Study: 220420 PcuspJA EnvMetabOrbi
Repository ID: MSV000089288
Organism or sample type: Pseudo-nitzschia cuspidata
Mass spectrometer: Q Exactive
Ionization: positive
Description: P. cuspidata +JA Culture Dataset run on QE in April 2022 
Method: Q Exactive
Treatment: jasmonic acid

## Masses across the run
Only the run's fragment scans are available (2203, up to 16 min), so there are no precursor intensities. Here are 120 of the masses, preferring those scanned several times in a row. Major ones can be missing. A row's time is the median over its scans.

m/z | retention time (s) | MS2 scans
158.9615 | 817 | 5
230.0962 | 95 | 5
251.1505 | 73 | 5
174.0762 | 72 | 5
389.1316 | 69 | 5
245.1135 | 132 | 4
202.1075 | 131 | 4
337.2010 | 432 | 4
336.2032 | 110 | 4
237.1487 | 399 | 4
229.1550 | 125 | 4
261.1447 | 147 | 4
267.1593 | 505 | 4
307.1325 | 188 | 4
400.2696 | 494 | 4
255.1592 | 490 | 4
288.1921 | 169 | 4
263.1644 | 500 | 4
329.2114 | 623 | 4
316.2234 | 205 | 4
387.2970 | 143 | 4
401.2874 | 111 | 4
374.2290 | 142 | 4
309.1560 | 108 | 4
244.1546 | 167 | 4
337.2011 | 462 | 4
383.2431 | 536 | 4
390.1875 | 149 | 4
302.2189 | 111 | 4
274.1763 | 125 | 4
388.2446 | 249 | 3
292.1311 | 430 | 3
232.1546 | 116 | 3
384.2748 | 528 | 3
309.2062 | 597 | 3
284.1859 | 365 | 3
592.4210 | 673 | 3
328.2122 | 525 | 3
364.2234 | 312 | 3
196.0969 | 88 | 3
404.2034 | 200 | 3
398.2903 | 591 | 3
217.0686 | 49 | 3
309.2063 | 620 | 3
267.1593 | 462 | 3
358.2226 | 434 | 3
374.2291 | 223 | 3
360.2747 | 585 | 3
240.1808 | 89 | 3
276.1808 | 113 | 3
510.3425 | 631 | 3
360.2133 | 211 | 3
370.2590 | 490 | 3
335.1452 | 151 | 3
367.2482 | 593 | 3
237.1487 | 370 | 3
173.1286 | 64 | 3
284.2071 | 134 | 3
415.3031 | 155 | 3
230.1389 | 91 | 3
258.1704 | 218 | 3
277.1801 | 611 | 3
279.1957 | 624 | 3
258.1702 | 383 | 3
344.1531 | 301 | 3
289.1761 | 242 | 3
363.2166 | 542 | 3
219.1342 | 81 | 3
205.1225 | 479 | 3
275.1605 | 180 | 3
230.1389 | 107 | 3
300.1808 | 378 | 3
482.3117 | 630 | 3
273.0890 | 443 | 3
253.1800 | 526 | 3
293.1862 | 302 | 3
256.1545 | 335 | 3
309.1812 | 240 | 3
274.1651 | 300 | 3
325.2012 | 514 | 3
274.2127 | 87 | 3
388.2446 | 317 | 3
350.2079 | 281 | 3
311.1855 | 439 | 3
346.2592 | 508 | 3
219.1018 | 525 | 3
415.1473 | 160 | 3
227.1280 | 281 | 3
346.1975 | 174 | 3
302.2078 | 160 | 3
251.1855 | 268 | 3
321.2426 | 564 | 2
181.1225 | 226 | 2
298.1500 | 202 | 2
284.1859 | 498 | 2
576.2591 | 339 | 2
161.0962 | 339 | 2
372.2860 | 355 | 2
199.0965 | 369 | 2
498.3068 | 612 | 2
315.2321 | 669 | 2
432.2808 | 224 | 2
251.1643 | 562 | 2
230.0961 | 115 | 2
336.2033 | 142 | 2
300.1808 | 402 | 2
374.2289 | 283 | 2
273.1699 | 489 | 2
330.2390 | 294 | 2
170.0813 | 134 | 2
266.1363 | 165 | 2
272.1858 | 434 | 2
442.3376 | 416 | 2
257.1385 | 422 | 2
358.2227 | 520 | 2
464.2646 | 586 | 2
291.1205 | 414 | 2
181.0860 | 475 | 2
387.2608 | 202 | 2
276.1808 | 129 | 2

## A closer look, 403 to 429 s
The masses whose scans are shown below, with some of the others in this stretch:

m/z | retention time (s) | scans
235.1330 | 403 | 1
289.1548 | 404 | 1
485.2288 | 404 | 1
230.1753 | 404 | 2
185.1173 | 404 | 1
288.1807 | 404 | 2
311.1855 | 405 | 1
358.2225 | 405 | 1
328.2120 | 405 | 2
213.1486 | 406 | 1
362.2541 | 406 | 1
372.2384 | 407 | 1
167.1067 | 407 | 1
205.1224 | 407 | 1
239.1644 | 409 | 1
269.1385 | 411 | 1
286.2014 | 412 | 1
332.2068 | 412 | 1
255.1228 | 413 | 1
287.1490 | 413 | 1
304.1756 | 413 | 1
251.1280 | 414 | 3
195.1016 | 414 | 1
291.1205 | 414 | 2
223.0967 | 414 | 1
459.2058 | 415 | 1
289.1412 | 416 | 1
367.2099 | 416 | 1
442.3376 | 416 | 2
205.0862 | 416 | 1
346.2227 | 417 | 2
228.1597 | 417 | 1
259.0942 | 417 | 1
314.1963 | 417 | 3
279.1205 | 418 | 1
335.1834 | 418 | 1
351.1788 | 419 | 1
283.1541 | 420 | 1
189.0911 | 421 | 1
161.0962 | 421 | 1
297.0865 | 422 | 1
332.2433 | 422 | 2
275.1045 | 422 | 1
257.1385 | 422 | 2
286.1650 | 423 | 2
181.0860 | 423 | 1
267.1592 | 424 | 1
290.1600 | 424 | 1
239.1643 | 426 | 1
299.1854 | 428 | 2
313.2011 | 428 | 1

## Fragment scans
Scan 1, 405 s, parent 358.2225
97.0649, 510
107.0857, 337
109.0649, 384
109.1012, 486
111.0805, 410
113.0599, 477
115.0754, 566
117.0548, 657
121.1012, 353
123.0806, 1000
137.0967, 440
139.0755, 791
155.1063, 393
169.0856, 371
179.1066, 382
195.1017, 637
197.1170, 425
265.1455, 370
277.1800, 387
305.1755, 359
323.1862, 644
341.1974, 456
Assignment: Assigned ions: 323.1862 C18H27O5+, 195.1017 C11H15O3+, 139.0755 C8H11O2+, 117.0548 C5H9O3+, 115.0754 C6H11O2+, 97.0649 C6H9O+. The ion is C18H32NO6+.

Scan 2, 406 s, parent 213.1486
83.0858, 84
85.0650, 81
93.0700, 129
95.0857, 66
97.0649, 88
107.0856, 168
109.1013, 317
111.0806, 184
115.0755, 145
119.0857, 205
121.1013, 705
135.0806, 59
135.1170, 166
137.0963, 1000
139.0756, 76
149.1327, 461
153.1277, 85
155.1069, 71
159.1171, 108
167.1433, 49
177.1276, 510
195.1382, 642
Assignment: Peaks explained: 195.1382 C12H19O2+, 177.1276 C12H17O+, 149.1327 C11H17+, 137.0963 C9H13O+. Likely formula C12H20O3 ([M+H]+, ion C12H21O3+).

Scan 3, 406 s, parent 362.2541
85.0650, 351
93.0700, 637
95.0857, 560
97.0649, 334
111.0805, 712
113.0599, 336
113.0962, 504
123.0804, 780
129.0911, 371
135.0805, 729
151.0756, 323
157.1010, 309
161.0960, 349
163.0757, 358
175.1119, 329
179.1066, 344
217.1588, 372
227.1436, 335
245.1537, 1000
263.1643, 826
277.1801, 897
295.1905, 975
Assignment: Fragments: 295.1905 C17H27O4+, 245.1537 C16H21O2+. Likely formula C18H32O6 ([M+NH4]+, ion C18H36NO6+).

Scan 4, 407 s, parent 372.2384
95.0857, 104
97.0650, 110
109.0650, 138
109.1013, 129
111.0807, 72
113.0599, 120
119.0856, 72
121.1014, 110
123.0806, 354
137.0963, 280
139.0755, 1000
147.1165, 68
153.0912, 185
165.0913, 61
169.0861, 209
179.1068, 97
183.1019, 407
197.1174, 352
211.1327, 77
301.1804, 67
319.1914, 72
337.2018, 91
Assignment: Assigned product ions: 197.1174 C11H17O3+, 183.1019 C10H15O3+, 139.0755 C8H11O2+. Likely formula C19H30O6 ([M+NH4]+, ion C19H34NO6+).

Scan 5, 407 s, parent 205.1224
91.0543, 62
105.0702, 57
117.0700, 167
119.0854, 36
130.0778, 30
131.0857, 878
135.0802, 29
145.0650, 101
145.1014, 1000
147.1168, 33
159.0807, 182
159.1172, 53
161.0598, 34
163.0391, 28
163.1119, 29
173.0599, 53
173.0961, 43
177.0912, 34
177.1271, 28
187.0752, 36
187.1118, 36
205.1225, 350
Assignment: Assigned ions: 159.0807 C11H11O+, 145.1014 C11H13+, 131.0857 C10H11+. The ion is C13H17O2+.

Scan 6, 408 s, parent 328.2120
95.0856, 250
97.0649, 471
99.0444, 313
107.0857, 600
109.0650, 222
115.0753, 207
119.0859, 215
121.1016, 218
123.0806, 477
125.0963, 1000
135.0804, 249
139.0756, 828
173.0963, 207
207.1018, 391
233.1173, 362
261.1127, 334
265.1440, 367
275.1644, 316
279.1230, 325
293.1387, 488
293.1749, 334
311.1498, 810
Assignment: Assigned product ions: 139.0756 C8H11O2+, 125.0963 C8H13O+, 107.0857 C8H11+, 97.0649 C6H9O+. Likely formula C17H26O5 ([M+NH4]+, ion C17H30NO5+).

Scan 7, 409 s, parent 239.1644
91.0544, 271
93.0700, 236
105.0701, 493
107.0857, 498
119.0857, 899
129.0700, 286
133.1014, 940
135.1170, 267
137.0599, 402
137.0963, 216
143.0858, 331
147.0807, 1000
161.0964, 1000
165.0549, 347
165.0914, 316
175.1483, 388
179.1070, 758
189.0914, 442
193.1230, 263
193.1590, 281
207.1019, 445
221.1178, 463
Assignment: Neutral losses: CH2O2 to 193.1590, C2H6O to 193.1230, CH2O2 + H2O to 175.1483. Likely formula C14H22O3 ([M+H]+, ion C14H23O3+).

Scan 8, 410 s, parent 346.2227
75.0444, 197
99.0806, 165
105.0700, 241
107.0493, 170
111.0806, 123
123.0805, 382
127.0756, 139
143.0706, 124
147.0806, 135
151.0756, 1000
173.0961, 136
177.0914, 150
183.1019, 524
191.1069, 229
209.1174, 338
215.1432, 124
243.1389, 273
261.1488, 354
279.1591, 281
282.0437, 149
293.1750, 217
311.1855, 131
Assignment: Likely formula C17H28O6 ([M+NH4]+, ion C17H32NO6+).

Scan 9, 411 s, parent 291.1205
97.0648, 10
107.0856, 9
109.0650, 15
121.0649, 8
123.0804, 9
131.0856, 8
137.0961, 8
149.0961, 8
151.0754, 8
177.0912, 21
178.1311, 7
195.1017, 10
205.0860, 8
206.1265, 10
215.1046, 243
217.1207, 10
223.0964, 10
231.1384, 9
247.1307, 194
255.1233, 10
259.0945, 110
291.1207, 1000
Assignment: Fragment formulas: 259.0945 C13H16NaO4+, 247.1307 C13H20NaO3+, 223.0964 C12H15O4+, 215.1046 C12H16NaO2+, 177.0912 C11H13O2+, 109.0650 C7H9O+. Likely formula C14H20O5 ([M+Na]+, ion C14H20NaO5+).

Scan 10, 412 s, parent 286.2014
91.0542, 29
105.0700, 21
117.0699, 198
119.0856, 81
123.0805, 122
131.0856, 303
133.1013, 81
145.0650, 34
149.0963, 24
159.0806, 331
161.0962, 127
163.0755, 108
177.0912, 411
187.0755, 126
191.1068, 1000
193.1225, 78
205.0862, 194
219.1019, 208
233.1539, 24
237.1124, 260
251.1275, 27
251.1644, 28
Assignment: Likely formula C15H24O4 ([M+NH4]+, ion C15H28NO4+). Much of the strong signal is not assigned to this ion.

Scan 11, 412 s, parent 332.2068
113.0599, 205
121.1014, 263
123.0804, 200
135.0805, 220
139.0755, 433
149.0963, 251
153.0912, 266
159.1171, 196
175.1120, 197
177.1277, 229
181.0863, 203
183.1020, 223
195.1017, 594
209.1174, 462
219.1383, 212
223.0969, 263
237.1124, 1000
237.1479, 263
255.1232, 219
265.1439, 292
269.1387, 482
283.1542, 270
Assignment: Likely formula C16H26O6 ([M+NH4]+, ion C16H30NO6+). This scan alone may not settle the call.

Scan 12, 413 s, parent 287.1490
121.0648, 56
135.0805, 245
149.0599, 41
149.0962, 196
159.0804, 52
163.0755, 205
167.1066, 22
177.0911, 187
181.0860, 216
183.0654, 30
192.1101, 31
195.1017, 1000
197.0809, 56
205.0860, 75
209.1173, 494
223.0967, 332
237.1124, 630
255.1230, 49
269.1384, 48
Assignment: Fragments: 237.1124 C13H17O4+, 195.1017 C11H15O3+. Likely formula C14H22O6 ([M+H]+, ion C14H23O6+).

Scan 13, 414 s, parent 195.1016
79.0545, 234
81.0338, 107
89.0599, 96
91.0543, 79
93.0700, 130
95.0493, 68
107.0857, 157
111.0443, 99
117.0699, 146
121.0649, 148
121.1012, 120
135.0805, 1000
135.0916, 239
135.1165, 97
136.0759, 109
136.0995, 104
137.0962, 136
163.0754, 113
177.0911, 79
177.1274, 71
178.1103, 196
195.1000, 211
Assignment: The ion is C11H15O3+.

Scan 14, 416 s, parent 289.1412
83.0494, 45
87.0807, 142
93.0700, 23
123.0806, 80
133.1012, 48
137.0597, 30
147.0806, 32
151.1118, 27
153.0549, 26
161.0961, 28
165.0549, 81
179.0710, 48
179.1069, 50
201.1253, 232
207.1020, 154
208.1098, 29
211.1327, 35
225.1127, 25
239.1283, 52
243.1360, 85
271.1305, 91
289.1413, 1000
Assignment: Neutral losses: H2O to 271.1305, CH2O2 to 243.1360. Tentative composition C15H22NaO4+.

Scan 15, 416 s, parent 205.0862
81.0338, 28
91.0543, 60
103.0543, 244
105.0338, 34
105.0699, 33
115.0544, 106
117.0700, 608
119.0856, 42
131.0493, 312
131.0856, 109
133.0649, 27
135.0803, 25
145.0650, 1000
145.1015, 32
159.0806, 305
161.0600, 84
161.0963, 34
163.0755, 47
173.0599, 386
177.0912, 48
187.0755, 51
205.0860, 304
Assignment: Fragments: 173.0599 C11H9O2+, 145.0650 C10H9O+, 117.0700 C9H9+. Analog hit: Sinapyl alcohol | COc1cc(C=CCO)cc(OC)c1O | [M+H-H2O]+ | delta +12.0000 | +C. That gives C12H13O3+. The formula is firmer than the structure.

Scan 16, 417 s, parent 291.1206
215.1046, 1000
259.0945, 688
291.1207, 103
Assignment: Neutral losses: CH4O to 259.0945. Fragment formulas: 259.0945 C13H16NaO4+, 215.1046 C12H16NaO2+. Likely formula C14H20O5 ([M+Na]+, ion C14H20NaO5+).

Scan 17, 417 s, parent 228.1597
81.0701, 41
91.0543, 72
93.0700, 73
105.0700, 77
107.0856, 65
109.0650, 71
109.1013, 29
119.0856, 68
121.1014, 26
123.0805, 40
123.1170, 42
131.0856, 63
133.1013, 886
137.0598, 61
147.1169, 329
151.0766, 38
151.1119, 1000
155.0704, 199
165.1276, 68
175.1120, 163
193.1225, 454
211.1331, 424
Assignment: Neutral losses: NH3 to 211.1331, H2O + NH3 to 193.1225. Assigned product ions: 211.1331 C12H19O3+, 193.1225 C12H17O2+, 151.1119 C10H15O+, 147.1169 C11H15+. [M+NH4]+ of C12H18O3, probably Jasmonic acid, CCC=CCC1C(=O)CCC1CC(=O)O.
Possible structures for C12H18O3 [M+NH4]+ (probability): Jasmonic acid, CCC=CCC1C(=O)CCC1CC(=O)O, p=0.71; not listed, p=0.29

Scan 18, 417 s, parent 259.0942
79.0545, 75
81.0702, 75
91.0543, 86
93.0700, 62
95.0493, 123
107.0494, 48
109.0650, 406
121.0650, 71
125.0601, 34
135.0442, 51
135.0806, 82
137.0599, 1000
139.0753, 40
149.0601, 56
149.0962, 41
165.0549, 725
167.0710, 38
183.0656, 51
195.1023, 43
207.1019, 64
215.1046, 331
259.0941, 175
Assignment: The ion is C13H16NaO4+. Another ion of the same compound would help confirm this.

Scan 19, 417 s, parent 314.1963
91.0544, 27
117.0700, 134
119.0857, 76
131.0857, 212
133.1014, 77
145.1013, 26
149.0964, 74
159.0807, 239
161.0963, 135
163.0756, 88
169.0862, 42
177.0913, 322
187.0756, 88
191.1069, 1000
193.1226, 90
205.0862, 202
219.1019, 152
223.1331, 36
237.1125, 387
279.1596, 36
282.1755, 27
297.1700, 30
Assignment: Likely formula C16H24O5 ([M+NH4]+, ion C16H28NO5+). Much of the strong signal is not assigned to this ion.

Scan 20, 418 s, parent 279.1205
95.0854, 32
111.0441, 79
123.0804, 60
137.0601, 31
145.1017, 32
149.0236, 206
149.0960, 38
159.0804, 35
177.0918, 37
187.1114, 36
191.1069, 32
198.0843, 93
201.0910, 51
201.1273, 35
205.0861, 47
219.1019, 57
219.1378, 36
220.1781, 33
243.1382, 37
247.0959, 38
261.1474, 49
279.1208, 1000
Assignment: The ion is C13H20NaO5+. Another ion of the same compound would help confirm this.

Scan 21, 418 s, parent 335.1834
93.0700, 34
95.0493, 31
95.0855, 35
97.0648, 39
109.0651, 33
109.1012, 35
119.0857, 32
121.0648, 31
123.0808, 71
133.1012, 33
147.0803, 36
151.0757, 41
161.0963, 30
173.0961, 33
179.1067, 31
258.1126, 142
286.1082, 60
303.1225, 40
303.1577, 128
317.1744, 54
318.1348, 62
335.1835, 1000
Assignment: Neutral losses: CH4O to 303.1577. Likely formula C17H28O5 ([M+Na]+, ion C17H28NaO5+). Another ion of the same compound would help confirm this.

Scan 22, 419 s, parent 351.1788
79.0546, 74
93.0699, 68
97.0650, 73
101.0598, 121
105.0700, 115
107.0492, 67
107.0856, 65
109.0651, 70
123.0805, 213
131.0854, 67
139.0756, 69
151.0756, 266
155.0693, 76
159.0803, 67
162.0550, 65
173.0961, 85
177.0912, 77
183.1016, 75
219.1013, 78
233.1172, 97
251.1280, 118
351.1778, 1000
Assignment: Elutes with scan 8, and the two masses fit one molecule, C17H28O6, as [M+NH4]+ there and [M+Na]+ here. The ion is then C17H28NaO6+.

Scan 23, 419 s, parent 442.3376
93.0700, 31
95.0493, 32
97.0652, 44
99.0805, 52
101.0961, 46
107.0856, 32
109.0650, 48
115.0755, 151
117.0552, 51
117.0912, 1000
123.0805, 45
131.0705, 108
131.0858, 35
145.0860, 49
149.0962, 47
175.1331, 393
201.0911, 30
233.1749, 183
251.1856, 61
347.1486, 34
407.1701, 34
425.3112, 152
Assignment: Neutral losses: NH3 to 425.3112. [M+NH4]+ of C21H44O8, probably PPG (7), CC(O)COC(C)COC(C)COC(C)COC(C)COC(C)COC(C)CO. Likely class: Organooxygen compounds.
Possible structures for C21H44O8 [M+NH4]+ (probability): PPG (7), CC(O)COC(C)COC(C)COC(C)COC(C)COC(C)COC(C)CO, p=0.72; CC(O)COCC(C)OCC(C)OCC(C)OCC(C)OCC(C)OCC(C)O, p=0.04; not listed, p=0.24

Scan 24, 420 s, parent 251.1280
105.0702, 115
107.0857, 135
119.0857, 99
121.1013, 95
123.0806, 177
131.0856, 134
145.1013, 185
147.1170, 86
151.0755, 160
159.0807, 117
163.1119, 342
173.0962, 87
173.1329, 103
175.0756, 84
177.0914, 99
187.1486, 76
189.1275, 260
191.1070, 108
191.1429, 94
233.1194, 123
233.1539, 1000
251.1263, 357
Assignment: Neutral losses: C2H4O2 to 191.1070, C6H10O4 to 105.0702. The ion is C14H19O4+. Another ion of the same compound would help confirm this.

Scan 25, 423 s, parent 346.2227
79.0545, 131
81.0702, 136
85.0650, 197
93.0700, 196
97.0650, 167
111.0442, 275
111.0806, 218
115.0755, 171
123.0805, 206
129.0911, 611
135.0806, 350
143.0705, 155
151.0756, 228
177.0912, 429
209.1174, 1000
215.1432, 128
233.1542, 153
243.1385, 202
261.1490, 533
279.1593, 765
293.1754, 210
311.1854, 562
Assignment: Neutral losses: H2O + NH3 to 311.1854. Likely formula C17H28O6 ([M+NH4]+, ion C17H32NO6+).

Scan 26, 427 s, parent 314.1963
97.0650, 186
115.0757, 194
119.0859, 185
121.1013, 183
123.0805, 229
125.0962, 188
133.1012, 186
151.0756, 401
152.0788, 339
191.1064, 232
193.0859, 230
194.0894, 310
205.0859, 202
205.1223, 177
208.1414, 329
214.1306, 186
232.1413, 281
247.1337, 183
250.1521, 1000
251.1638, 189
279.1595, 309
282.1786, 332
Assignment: Neutral losses: H2O + NH3 to 279.1595. Likely formula C16H24O5 ([M+NH4]+, ion C16H28NO5+). This scan alone may not settle the call.

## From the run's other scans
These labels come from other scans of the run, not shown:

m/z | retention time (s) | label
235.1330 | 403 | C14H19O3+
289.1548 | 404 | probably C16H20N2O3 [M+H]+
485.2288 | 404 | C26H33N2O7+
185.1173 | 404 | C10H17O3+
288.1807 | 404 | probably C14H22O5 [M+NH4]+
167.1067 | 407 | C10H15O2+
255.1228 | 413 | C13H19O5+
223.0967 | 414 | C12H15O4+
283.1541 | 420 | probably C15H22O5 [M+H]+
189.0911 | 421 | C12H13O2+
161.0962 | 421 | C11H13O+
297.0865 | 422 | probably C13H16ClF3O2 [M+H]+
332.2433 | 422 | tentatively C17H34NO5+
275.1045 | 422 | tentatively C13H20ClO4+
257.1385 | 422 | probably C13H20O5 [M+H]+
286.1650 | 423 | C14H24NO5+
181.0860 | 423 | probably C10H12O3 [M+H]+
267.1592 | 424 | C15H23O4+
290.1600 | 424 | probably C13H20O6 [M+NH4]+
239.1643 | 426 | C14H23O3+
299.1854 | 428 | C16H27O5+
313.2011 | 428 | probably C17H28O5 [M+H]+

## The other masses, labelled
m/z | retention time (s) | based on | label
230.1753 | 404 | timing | probably [M+NH4]+ of the molecule that gives 213.1486 (C12H20O3)
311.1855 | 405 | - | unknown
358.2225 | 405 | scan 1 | C18H32NO6+
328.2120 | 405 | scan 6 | probably C17H26O5 [M+NH4]+
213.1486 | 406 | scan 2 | probably C12H20O3 [M+H]+
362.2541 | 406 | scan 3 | probably C18H32O6 [M+NH4]+
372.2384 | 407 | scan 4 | probably C19H30O6 [M+NH4]+
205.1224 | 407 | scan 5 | C13H17O2+
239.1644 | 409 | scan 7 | probably C14H22O3 [M+H]+
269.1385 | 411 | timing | probably [M+H-H2O]+ of the molecule that gives 287.1490 (C14H22O6)
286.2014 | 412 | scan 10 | probably C15H24O4 [M+NH4]+ (the spectrum may be mixed)
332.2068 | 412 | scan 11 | probably C16H26O6 [M+NH4]+
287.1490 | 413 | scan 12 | probably C14H22O6 [M+H]+
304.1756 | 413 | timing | probably [M+NH4]+ of the molecule that gives 287.1490 (C14H22O6)
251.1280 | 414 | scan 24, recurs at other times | probably C14H19O4+ (perhaps background, or a peak's tail)
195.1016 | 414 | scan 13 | C11H15O3+
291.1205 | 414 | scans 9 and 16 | probably C14H20O5 [M+Na]+
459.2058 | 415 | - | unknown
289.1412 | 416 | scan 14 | tentatively C15H22NaO4+
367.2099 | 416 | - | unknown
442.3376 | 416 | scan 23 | likely PPG (7), C21H44O8 [M+NH4]+, usually a lab contaminant
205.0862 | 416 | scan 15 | C12H13O3+
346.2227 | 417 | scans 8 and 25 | probably C17H28O6 [M+NH4]+
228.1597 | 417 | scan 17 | likely Jasmonic acid, C12H18O3 [M+NH4]+
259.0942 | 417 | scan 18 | probably C13H16NaO4+
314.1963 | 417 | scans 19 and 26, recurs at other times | probably C16H24O5 [M+NH4]+ (the spectrum may be mixed) (perhaps background, or a peak's tail)
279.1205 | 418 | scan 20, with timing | probably [M+Na]+ of the molecule that gives 257.1385 (C13H20O5)
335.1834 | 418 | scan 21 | probably C17H28O5 [M+Na]+
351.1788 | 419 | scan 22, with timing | probably [M+Na]+ of the molecule that gives 346.2227 (C17H28O6)

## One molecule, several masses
- At 406 s, 2 masses probably come from one molecule, C12H20O3: 213.1486 [M+H]+ and 230.1753 [M+NH4]+.
- At 413 s, 3 masses probably come from one molecule, C14H22O6: 287.1490 [M+H]+, 304.1756 [M+NH4]+ and 269.1385 [M+H-H2O]+.
- At 417 s, 2 masses probably come from one molecule, C17H28O6: 346.2227 [M+NH4]+ and 351.1788 [M+Na]+.
- At 422 s, 2 masses probably come from one molecule, C13H20O5: 257.1385 [M+H]+ and 279.1205 [M+Na]+.